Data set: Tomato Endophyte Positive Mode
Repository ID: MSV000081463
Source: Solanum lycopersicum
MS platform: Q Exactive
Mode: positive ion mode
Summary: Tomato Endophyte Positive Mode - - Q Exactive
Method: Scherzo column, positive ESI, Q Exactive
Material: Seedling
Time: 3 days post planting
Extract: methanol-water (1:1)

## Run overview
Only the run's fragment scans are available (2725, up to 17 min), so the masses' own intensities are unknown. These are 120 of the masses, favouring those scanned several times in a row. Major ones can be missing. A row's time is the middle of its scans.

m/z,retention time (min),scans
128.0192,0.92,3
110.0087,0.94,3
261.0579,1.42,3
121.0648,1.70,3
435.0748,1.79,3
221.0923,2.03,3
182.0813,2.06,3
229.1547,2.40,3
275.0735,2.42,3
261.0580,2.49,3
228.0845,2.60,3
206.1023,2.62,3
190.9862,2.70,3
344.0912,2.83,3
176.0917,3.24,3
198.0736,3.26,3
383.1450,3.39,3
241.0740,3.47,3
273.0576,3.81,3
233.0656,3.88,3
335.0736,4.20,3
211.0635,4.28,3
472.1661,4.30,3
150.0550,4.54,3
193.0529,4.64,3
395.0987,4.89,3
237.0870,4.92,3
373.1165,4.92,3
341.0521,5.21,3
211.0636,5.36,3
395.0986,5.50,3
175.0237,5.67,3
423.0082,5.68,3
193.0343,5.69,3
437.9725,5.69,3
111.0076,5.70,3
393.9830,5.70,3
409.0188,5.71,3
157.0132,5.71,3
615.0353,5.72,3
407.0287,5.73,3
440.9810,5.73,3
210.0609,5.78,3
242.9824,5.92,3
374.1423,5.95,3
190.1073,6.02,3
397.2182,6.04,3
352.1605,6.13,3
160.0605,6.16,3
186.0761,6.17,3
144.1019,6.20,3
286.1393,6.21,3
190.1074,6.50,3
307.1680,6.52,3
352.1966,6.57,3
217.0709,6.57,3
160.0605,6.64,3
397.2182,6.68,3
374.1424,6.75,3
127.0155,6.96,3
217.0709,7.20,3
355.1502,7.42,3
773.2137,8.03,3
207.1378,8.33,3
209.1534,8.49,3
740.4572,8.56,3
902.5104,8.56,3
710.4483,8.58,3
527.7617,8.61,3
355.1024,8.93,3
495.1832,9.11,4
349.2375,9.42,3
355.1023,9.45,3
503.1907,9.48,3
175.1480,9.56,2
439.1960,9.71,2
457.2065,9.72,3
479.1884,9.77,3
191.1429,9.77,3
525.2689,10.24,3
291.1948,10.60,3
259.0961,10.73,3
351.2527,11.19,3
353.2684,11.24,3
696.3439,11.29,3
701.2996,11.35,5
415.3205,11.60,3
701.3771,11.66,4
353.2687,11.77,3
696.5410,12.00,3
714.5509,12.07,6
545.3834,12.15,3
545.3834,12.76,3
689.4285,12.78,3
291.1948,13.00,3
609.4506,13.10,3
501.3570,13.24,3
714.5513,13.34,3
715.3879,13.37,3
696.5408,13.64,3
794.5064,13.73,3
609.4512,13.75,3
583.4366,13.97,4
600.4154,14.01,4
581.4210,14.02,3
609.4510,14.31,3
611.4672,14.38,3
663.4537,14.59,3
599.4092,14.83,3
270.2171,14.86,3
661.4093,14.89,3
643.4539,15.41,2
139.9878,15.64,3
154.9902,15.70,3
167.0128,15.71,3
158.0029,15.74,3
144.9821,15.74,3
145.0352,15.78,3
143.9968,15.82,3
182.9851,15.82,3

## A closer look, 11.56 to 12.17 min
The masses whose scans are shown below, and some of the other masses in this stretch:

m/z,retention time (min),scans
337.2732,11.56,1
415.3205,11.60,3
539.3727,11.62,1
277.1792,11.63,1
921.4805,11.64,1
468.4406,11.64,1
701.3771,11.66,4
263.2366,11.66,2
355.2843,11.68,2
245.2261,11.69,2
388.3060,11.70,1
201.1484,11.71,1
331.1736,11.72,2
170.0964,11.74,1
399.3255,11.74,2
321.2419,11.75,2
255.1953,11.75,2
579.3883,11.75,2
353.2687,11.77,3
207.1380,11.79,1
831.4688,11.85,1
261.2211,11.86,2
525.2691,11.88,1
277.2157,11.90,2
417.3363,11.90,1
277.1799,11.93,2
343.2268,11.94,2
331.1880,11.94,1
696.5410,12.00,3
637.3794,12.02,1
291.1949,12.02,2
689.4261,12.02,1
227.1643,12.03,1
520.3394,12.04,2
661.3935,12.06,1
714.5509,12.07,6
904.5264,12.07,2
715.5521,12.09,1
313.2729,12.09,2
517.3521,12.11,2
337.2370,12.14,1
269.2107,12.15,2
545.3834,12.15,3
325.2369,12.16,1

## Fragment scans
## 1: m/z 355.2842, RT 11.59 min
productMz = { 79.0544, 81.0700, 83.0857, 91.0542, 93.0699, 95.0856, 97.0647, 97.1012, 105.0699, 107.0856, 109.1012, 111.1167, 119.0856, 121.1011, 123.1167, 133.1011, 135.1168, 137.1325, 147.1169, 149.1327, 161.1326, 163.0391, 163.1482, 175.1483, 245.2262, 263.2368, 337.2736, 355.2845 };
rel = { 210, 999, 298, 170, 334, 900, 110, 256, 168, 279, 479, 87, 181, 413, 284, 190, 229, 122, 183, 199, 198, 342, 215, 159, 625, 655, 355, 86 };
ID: Ion C21H39O4+, likely [M+H]+ of C21H38O4; structure open. Estimated probability 0.95.
Fragment ions:
  79.0544 C6H7+
  81.0700 C6H9+
  83.0857 C6H11+
  91.0542 C7H7+
  93.0699 C7H9+
  95.0856 C7H11+
  97.0647 C6H9O+
  97.1012 C7H13+
  105.0699 C8H9+
  107.0856 C8H11+
  109.1012 C8H13+
  111.1167 C8H15+
  119.0856 C9H11+
  121.1011 C9H13+
  123.1167 C9H15+
  133.1011 C10H13+
  135.1168 C10H15+
  137.1325 C10H17+
  147.1169 C11H15+
  149.1327 C11H17+
  161.1326 C12H17+
  163.1482 C12H19+ (C9H20O4 lost)
  175.1483 C13H19+
  245.2262 C18H29+
  263.2368 C18H31O+ (C3H8O3 lost)
  337.2736 C21H37O3+ (H2O lost)
  355.2845 precursor

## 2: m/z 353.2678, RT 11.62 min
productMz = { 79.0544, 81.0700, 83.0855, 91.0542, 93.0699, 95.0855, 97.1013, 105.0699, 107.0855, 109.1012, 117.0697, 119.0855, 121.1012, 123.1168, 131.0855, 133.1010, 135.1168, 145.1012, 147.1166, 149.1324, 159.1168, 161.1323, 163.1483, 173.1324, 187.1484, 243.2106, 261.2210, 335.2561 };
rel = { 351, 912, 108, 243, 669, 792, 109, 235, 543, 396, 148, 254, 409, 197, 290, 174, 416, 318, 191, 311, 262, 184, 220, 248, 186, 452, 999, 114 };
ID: Tentatively the lipid MG 18:3 (C21H36O4, [M+H]+). Estimated probability 0.57.
Fragment ions:
  79.0544 C6H7+
  81.0700 C6H9+
  83.0855 C6H11+
  91.0542 C7H7+
  93.0699 C7H9+
  95.0855 C7H11+
  97.1013 C7H13+
  105.0699 C8H9+
  107.0855 C8H11+
  109.1012 C8H13+
  117.0697 C9H9+
  119.0855 C9H11+
  121.1012 C9H13+
  123.1168 C9H15+
  131.0855 C10H11+
  133.1010 C10H13+
  135.1168 C10H15+
  145.1012 C11H13+
  147.1166 C11H15+
  149.1324 C11H17+
  159.1168 C12H15+
  161.1323 C12H17+ (C9H20O4 lost)
  163.1483 C12H19+ (C9H18O4 lost)
  173.1324 C13H17+
  187.1484 C14H19+
  243.2106 C18H27+
  261.2210 C18H29O+ (C3H8O3 lost)

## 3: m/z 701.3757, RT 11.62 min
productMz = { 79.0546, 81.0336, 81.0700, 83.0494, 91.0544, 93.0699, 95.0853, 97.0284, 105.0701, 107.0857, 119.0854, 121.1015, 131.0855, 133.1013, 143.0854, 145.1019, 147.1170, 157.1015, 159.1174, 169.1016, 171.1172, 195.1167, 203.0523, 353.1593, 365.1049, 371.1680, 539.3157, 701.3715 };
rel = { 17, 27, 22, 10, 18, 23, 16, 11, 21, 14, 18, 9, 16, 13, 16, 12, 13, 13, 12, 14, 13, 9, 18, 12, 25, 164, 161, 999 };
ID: Fragments with one fitting formula: 171.1172 C13H15+, 169.1016 C13H13+, 159.1174 C12H15+, 157.1015 C12H13+, 147.1170 C11H15+, 145.1019 C11H13+, 143.0854 C11H11+, 133.1013 C10H13+, 131.0855 C10H11+, 121.1015 C9H13+, 119.0854 C9H11+, 107.0857 C8H11+, 105.0701 C8H9+, 97.0284 C5H5O2+, 95.0853 C7H11+, 93.0699 C7H9+, 91.0544 C7H7+, 83.0494 C5H7O+, 81.0700 C6H9+, 81.0336 C5H5O+, 79.0546 C6H7+. Formula: undetermined. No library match.

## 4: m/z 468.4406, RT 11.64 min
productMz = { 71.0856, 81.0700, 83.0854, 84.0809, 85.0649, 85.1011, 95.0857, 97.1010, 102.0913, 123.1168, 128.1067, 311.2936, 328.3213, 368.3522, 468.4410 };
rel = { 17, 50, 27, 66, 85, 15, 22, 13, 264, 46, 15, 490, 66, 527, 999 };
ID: [M+H]+ of C29H57NO3; probably CCCCCCCCCCCCCCCCCC(=O)OCCN1C(C)(C)CC(O)CC1(C)C or a near isomer. Estimated probability 0.71.
Fragment ions:
  81.0700 C6H9+
  83.0854 C6H11+
  84.0809 C5H10N+
  85.0649 C5H9O+
  95.0857 C7H11+
  102.0913 C5H12NO+
  123.1168 C9H15+
  311.2936 C20H39O2+ (C9H19NO lost)
  328.3213 C20H42NO2+ (C9H16O lost)
  368.3522 C23H46NO2+ (C6H12O lost)
  468.4410 precursor

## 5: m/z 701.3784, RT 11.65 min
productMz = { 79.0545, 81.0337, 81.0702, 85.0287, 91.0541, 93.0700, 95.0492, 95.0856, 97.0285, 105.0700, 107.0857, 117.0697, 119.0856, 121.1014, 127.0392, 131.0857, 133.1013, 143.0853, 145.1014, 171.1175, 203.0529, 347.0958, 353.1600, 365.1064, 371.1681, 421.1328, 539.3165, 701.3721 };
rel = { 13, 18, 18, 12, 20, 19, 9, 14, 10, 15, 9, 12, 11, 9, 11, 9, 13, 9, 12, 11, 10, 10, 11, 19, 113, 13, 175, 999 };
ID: Fragments with one fitting formula: 171.1175 C13H15+, 145.1014 C11H13+, 133.1013 C10H13+, 131.0857 C10H11+, 127.0392 C6H7O3+, 119.0856 C9H11+, 117.0697 C9H9+, 107.0857 C8H11+, 105.0700 C8H9+, 97.0285 C5H5O2+, 95.0856 C7H11+, 93.0700 C7H9+, 91.0541 C7H7+, 85.0287 C4H5O2+, 81.0702 C6H9+, 81.0337 C5H5O+, 79.0545 C6H7+. Formula: undetermined. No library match.

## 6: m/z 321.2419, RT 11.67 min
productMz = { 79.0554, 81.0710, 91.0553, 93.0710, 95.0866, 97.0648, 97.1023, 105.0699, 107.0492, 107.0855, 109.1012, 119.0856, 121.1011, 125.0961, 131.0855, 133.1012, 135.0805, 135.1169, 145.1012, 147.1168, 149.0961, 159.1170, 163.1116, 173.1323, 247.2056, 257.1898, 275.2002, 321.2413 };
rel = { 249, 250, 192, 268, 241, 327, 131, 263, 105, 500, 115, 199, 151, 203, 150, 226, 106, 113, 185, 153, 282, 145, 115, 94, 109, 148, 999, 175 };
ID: Tentatively the lipid FA 18:4;O ethyl ester (C20H32O3, [M+H]+). Estimated probability 0.69.
Fragment ions:
  97.0648 C6H9O+
  105.0699 C8H9+
  107.0492 C7H7O+
  107.0855 C8H11+
  109.1012 C8H13+
  119.0856 C9H11+
  121.1011 C9H13+
  125.0961 C8H13O+ (C12H20O2 lost)
  131.0855 C10H11+ (C10H22O3 lost)
  133.1012 C10H13+ (C10H20O3 lost)
  135.0805 C9H11O+ (C11H22O2 lost)
  135.1169 C10H15+ (C10H18O3 lost)
  145.1012 C11H13+ (C9H20O3 lost)
  147.1168 C11H15+ (C9H18O3 lost)
  149.0961 C10H13O+ (C10H20O2 lost)
  159.1170 C12H15+ (C8H18O3 lost)
  163.1116 C11H15O+ (C9H18O2 lost)
  173.1323 C13H17+ (C7H16O3 lost)
  247.2056 C17H27O+ (C3H6O2 lost)
  257.1898 C18H25O+
  275.2002 C18H27O2+ (C2H6O lost)
  321.2413 precursor

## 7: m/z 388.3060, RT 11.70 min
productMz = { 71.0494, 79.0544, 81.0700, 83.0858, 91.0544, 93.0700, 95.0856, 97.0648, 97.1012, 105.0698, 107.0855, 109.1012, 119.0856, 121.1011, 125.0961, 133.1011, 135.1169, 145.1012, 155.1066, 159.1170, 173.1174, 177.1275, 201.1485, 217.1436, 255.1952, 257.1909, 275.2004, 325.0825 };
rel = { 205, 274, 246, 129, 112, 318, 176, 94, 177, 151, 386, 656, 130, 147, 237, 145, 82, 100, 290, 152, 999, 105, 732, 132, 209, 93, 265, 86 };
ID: Ion C21H42NO5+, likely [M+NH4]+ of C21H38O5; structure open. Estimated probability 0.81.
Fragment ions:
  71.0494 C4H7O+
  79.0544 C6H7+
  81.0700 C6H9+
  83.0858 C6H11+
  91.0544 C7H7+
  93.0700 C7H9+
  95.0856 C7H11+
  97.0648 C6H9O+
  97.1012 C7H13+
  105.0698 C8H9+
  107.0855 C8H11+
  109.1012 C8H13+
  119.0856 C9H11+
  121.1011 C9H13+
  125.0961 C8H13O+
  133.1011 C10H13+
  135.1169 C10H15+
  145.1012 C11H13+
  155.1066 C9H15O2+
  159.1170 C12H15+
  173.1174 C9H17O3+
  177.1275 C12H17O+
  201.1485 C11H21O3+ (C10H21NO2 lost)
  217.1436 C11H21O4+ (C10H21NO lost)
  255.1952 C15H27O3+ (C6H15NO2 lost)
  257.1909 C18H25O+
  275.2004 C18H27O2+

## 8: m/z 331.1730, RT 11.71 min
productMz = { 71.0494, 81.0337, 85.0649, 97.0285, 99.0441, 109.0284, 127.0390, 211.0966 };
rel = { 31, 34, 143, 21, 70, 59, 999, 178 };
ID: Fragments with one fitting formula: 127.0390 C6H7O3+, 109.0284 C6H5O2+, 99.0441 C5H7O2+, 85.0649 C5H9O+. Tentative formulas, best first: C14H28NaO7+ 0.24. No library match.

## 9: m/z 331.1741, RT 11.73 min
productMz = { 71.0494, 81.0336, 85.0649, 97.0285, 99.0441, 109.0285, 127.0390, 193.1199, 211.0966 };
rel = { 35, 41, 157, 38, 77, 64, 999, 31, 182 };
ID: Tentative formulas, best first: C16H27O7+ 0.85. Top candidate: [M+H]+ of C16H26O7. Under C16H27O7+: fragments: 211.0966 C11H15O4+, 127.0390 C6H7O3+, 109.0285 C6H5O2+, 99.0441 C5H7O2+, 85.0649 C5H9O+, 81.0336 C5H5O+. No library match.

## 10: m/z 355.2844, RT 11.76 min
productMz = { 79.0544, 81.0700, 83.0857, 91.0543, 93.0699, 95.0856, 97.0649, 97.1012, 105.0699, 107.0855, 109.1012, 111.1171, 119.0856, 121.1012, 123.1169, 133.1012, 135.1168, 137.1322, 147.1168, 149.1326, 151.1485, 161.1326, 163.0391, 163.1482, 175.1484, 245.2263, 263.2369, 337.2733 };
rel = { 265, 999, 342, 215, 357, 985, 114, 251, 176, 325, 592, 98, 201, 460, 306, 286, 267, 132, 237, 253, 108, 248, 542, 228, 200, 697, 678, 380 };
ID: Ion C21H39O4+, likely [M+H]+ of C21H38O4; structure open. Estimated probability 0.95.
Fragment ions:
  79.0544 C6H7+
  81.0700 C6H9+
  83.0857 C6H11+
  91.0543 C7H7+
  93.0699 C7H9+
  95.0856 C7H11+
  97.0649 C6H9O+
  97.1012 C7H13+
  105.0699 C8H9+
  107.0855 C8H11+
  109.1012 C8H13+
  111.1171 C8H15+
  119.0856 C9H11+
  121.1012 C9H13+
  123.1169 C9H15+
  133.1012 C10H13+
  135.1168 C10H15+
  137.1322 C10H17+
  147.1168 C11H15+
  149.1326 C11H17+
  151.1485 C11H19+
  161.1326 C12H17+
  163.1482 C12H19+ (C9H20O4 lost)
  175.1484 C13H19+
  245.2263 C18H29+
  263.2369 C18H31O+ (C3H8O3 lost)
  337.2733 C21H37O3+ (H2O lost)

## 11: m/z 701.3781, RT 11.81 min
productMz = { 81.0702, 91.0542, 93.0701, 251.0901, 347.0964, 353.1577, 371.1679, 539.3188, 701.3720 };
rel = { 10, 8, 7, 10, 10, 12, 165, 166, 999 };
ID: Fragments with one fitting formula: 81.0702 C6H9+. Tentative formulas, best first: C37H59NaO9P+ 0.23. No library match.

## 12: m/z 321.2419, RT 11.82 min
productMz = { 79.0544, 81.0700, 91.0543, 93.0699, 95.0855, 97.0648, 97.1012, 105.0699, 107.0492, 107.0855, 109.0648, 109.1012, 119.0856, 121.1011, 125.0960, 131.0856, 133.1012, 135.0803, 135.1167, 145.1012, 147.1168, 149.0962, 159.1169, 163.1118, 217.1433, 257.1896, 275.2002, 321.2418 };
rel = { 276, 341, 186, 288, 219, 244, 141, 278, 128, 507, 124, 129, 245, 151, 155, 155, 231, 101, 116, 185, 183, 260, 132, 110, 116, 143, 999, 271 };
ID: Tentatively the lipid FA 18:4;O ethyl ester (C20H32O3, [M+H]+). Estimated probability 0.69.
Fragment ions:
  79.0544 C6H7+
  81.0700 C6H9+
  91.0543 C7H7+
  93.0699 C7H9+
  95.0855 C7H11+
  97.0648 C6H9O+
  97.1012 C7H13+
  105.0699 C8H9+
  107.0492 C7H7O+
  107.0855 C8H11+
  109.0648 C7H9O+
  109.1012 C8H13+
  119.0856 C9H11+
  121.1011 C9H13+
  125.0960 C8H13O+ (C12H20O2 lost)
  131.0856 C10H11+ (C10H22O3 lost)
  133.1012 C10H13+ (C10H20O3 lost)
  135.0803 C9H11O+ (C11H22O2 lost)
  135.1167 C10H15+ (C10H18O3 lost)
  145.1012 C11H13+ (C9H20O3 lost)
  147.1168 C11H15+ (C9H18O3 lost)
  149.0962 C10H13O+ (C10H20O2 lost)
  159.1169 C12H15+ (C8H18O3 lost)
  163.1118 C11H15O+ (C9H18O2 lost)
  257.1896 C18H25O+
  275.2002 C18H27O2+ (C2H6O lost)
  321.2418 precursor

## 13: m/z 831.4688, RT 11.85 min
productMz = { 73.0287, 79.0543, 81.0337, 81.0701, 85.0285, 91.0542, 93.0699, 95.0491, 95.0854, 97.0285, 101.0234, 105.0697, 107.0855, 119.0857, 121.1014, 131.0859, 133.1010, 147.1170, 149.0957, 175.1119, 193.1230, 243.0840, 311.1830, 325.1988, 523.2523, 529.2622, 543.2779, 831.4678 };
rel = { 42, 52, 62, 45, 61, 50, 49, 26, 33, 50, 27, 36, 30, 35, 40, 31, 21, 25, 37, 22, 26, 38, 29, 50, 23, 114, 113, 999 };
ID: Fragments with one fitting formula: 147.1170 C11H15+, 133.1010 C10H13+, 131.0859 C10H11+, 121.1014 C9H13+, 119.0857 C9H11+, 107.0855 C8H11+, 105.0697 C8H9+, 101.0234 C4H5O3+, 97.0285 C5H5O2+, 95.0854 C7H11+, 95.0491 C6H7O+, 93.0699 C7H9+, 91.0542 C7H7+, 85.0285 C4H5O2+, 81.0701 C6H9+, 81.0337 C5H5O+, 79.0543 C6H7+, 73.0287 C3H5O2+. Formula: undetermined. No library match.

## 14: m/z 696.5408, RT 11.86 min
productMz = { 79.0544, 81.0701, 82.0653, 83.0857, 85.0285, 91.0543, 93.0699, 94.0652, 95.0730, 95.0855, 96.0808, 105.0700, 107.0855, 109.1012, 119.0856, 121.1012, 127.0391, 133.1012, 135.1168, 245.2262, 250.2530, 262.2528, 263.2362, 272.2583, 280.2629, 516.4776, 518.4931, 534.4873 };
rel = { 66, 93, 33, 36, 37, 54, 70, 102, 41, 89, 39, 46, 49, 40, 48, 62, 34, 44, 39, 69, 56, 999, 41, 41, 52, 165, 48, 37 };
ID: Tentatively the lipid HexCer 34:3;O2 (C40H73NO8, [M+H]+). Estimated probability 0.56.
Fragment ions:
  79.0544 C6H7+
  81.0701 C6H9+
  91.0543 C7H7+
  93.0699 C7H9+
  94.0652 C6H8N+
  95.0855 C7H11+
  105.0700 C8H9+
  107.0855 C8H11+
  119.0856 C9H11+
  121.1012 C9H13+
  133.1012 C10H13+
  245.2262 C18H29+
  250.2530 C17H32N+
  262.2528 C18H32N+
  263.2362 C18H31O+
  272.2583 C16H34NO2+
  280.2629 C18H34NO+
  516.4776 C34H62NO2+ (C6H12O6 lost)
  518.4931 C34H64NO2+ (C6H10O6 lost)

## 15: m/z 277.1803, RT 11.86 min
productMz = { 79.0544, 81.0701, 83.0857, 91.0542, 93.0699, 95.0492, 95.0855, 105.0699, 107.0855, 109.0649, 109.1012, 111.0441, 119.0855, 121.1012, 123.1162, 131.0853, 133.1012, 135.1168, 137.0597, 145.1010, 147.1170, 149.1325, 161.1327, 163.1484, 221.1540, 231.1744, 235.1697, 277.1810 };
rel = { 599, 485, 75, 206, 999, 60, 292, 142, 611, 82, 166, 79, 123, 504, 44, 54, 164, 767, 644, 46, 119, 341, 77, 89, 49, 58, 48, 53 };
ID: Best ion formula, uncertain: C17H25O3+. Estimated probability 0.79.
Fragment ions:
  79.0544 C6H7+ (C11H18O3 lost)
  81.0701 C6H9+ (C11H16O3 lost)
  83.0857 C6H11+ (C11H14O3 lost)
  91.0542 C7H7+ (C10H18O3 lost)
  93.0699 C7H9+ (C10H16O3 lost)
  95.0492 C6H7O+ (C11H18O2 lost)
  95.0855 C7H11+ (C10H14O3 lost)
  105.0699 C8H9+ (C9H16O3 lost)
  107.0855 C8H11+ (C9H14O3 lost)
  109.0649 C7H9O+ (C10H16O2 lost)
  109.1012 C8H13+ (C9H12O3 lost)
  111.0441 C6H7O2+ (C11H18O lost)
  119.0855 C9H11+ (C8H14O3 lost)
  121.1012 C9H13+ (C8H12O3 lost)
  123.1162 C9H15+ (C8H10O3 lost)
  131.0853 C10H11+ (C7H14O3 lost)
  133.1012 C10H13+ (C7H12O3 lost)
  135.1168 C10H15+ (C7H10O3 lost)
  137.0597 C8H9O2+ (C9H16O lost)
  145.1010 C11H13+ (C6H12O3 lost)
  147.1170 C11H15+ (C6H10O3 lost)
  149.1325 C11H17+ (C6H8O3 lost)
  161.1327 C12H17+ (C5H8O3 lost)
  163.1484 C12H19+ (C5H6O3 lost)
  221.1540 C14H21O2+ (C3H4O lost)
  231.1744 C16H23O+ (CH2O2 lost)
  235.1697 C15H23O2+ (C2H2O lost)
  277.1810 precursor

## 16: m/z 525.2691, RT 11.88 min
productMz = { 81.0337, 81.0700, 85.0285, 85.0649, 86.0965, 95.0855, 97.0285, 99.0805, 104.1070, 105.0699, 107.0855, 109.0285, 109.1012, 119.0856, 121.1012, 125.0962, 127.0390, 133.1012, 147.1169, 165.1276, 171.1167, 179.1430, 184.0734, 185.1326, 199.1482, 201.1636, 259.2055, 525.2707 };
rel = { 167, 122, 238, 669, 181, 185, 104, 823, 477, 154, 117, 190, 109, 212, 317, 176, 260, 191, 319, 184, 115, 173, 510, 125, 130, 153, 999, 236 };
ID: Mass differences fit C12H20O10 to 201.1636. Fragments with one fitting formula: 171.1167 C13H15+, 165.1276 C11H17O+, 147.1169 C11H15+, 133.1012 C10H13+, 127.0390 C6H7O3+, 125.0962 C8H13O+, 121.1012 C9H13+, 119.0856 C9H11+, 109.1012 C8H13+, 109.0285 C6H5O2+, 107.0855 C8H11+, 105.0699 C8H9+, 104.1070 C5H14NO+, 99.0805 C6H11O+, 97.0285 C5H5O2+, 95.0855 C7H11+, 86.0965 C5H12N+, 85.0649 C5H9O+, 85.0285 C4H5O2+, 81.0700 C6H9+, 81.0337 C5H5O+. Formula: undetermined. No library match.

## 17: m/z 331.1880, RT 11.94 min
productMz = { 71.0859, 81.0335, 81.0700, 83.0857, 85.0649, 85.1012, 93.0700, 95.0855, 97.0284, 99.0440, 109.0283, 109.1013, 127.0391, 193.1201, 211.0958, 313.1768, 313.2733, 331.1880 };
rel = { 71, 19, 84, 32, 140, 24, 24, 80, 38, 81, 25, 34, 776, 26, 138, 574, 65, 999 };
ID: Ion C18H28NaO4+, likely [M+Na]+ of C18H28O4; structure open. Estimated probability 0.97.
Fragment ions:
  71.0859 C5H11+
  81.0700 C6H9+
  83.0857 C6H11+
  85.0649 C5H9O+
  95.0855 C7H11+
  97.0284 C5H5O2+
  99.0440 C5H7O2+
  109.1013 C8H13+
  127.0391 C6H7O3+
  211.0958 C11H15O4+ (C7H13Na lost)
  313.1768 C18H26NaO3+ (H2O lost)
  331.1880 precursor

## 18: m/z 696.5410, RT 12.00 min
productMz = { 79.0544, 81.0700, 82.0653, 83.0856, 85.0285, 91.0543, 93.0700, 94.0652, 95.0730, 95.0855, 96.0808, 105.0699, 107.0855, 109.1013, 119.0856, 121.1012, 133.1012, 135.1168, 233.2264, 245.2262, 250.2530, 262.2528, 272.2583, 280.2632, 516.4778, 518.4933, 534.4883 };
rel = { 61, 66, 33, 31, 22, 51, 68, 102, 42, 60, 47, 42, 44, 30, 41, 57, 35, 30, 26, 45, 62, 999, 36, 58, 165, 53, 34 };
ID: Tentatively the lipid HexCer 34:3;O2 (C40H73NO8, [M+H]+). Estimated probability 0.56.
Fragment ions:
  79.0544 C6H7+
  81.0700 C6H9+
  91.0543 C7H7+
  93.0700 C7H9+
  94.0652 C6H8N+
  95.0855 C7H11+
  96.0808 C6H10N+
  105.0699 C8H9+
  107.0855 C8H11+
  119.0856 C9H11+
  121.1012 C9H13+
  245.2262 C18H29+
  250.2530 C17H32N+
  262.2528 C18H32N+
  280.2632 C18H34NO+
  516.4778 C34H62NO2+ (C6H12O6 lost)
  518.4933 C34H64NO2+ (C6H10O6 lost)

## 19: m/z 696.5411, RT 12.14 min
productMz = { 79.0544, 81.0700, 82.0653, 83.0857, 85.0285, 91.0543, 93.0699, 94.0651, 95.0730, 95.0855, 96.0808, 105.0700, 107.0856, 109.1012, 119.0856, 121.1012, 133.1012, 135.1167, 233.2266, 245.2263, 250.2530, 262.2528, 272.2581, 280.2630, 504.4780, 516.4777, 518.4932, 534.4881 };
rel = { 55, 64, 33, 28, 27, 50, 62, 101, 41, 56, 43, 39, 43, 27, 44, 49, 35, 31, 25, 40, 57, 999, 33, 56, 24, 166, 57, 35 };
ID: Tentatively the lipid HexCer 34:3;O2 (C40H73NO8, [M+H]+). Estimated probability 0.56.
Fragment ions:
  79.0544 C6H7+
  81.0700 C6H9+
  91.0543 C7H7+
  93.0699 C7H9+
  94.0651 C6H8N+
  95.0855 C7H11+
  96.0808 C6H10N+
  107.0856 C8H11+
  119.0856 C9H11+
  121.1012 C9H13+
  245.2263 C18H29+
  250.2530 C17H32N+
  262.2528 C18H32N+
  280.2630 C18H34NO+
  516.4777 C34H62NO2+ (C6H12O6 lost)
  518.4932 C34H64NO2+ (C6H10O6 lost)

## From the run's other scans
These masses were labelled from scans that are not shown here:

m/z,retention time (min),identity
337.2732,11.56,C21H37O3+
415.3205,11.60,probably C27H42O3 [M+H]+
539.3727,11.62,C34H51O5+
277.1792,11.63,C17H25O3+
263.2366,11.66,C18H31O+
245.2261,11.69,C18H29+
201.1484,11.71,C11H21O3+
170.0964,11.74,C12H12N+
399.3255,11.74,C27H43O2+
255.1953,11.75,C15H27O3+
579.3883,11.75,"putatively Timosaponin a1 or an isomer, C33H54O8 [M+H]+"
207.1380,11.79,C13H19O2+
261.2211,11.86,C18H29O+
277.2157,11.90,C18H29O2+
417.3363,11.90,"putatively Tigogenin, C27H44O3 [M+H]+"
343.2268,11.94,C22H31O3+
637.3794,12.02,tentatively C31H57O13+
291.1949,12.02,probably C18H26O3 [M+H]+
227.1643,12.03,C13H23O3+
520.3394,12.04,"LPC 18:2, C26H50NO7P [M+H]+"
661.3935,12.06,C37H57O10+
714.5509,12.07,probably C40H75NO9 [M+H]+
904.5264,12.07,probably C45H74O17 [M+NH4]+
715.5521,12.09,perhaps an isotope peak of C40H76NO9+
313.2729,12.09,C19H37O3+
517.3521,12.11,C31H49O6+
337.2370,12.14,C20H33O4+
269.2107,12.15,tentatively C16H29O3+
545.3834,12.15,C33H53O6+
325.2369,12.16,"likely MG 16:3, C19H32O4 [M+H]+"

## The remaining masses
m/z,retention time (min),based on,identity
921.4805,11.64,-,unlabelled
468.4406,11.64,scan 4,"likely CCCCCCCCCCCCCCCCCC(=O)OCCN1C(C)(C)CC(O)CC1(C)C or an isomer, C29H57NO3 [M+H]+, usually a lab contaminant"
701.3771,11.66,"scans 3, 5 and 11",unlabelled
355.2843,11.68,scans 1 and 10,probably C21H38O4 [M+H]+
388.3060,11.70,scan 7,probably C21H38O5 [M+NH4]+
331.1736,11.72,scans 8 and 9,unlabelled
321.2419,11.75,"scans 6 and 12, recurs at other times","tentatively FA 18:4;O ethyl ester, C20H32O3 [M+H]+ (perhaps background, or a peak's tail)"
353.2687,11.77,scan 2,"tentatively MG 18:3, C21H36O4 [M+H]+"
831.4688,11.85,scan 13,unlabelled
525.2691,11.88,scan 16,unlabelled
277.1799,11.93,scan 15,tentatively C17H25O3+
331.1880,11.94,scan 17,probably C18H28O4 [M+Na]+
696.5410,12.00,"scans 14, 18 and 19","tentatively HexCer 34:3;O2, C40H73NO8 [M+H]+"
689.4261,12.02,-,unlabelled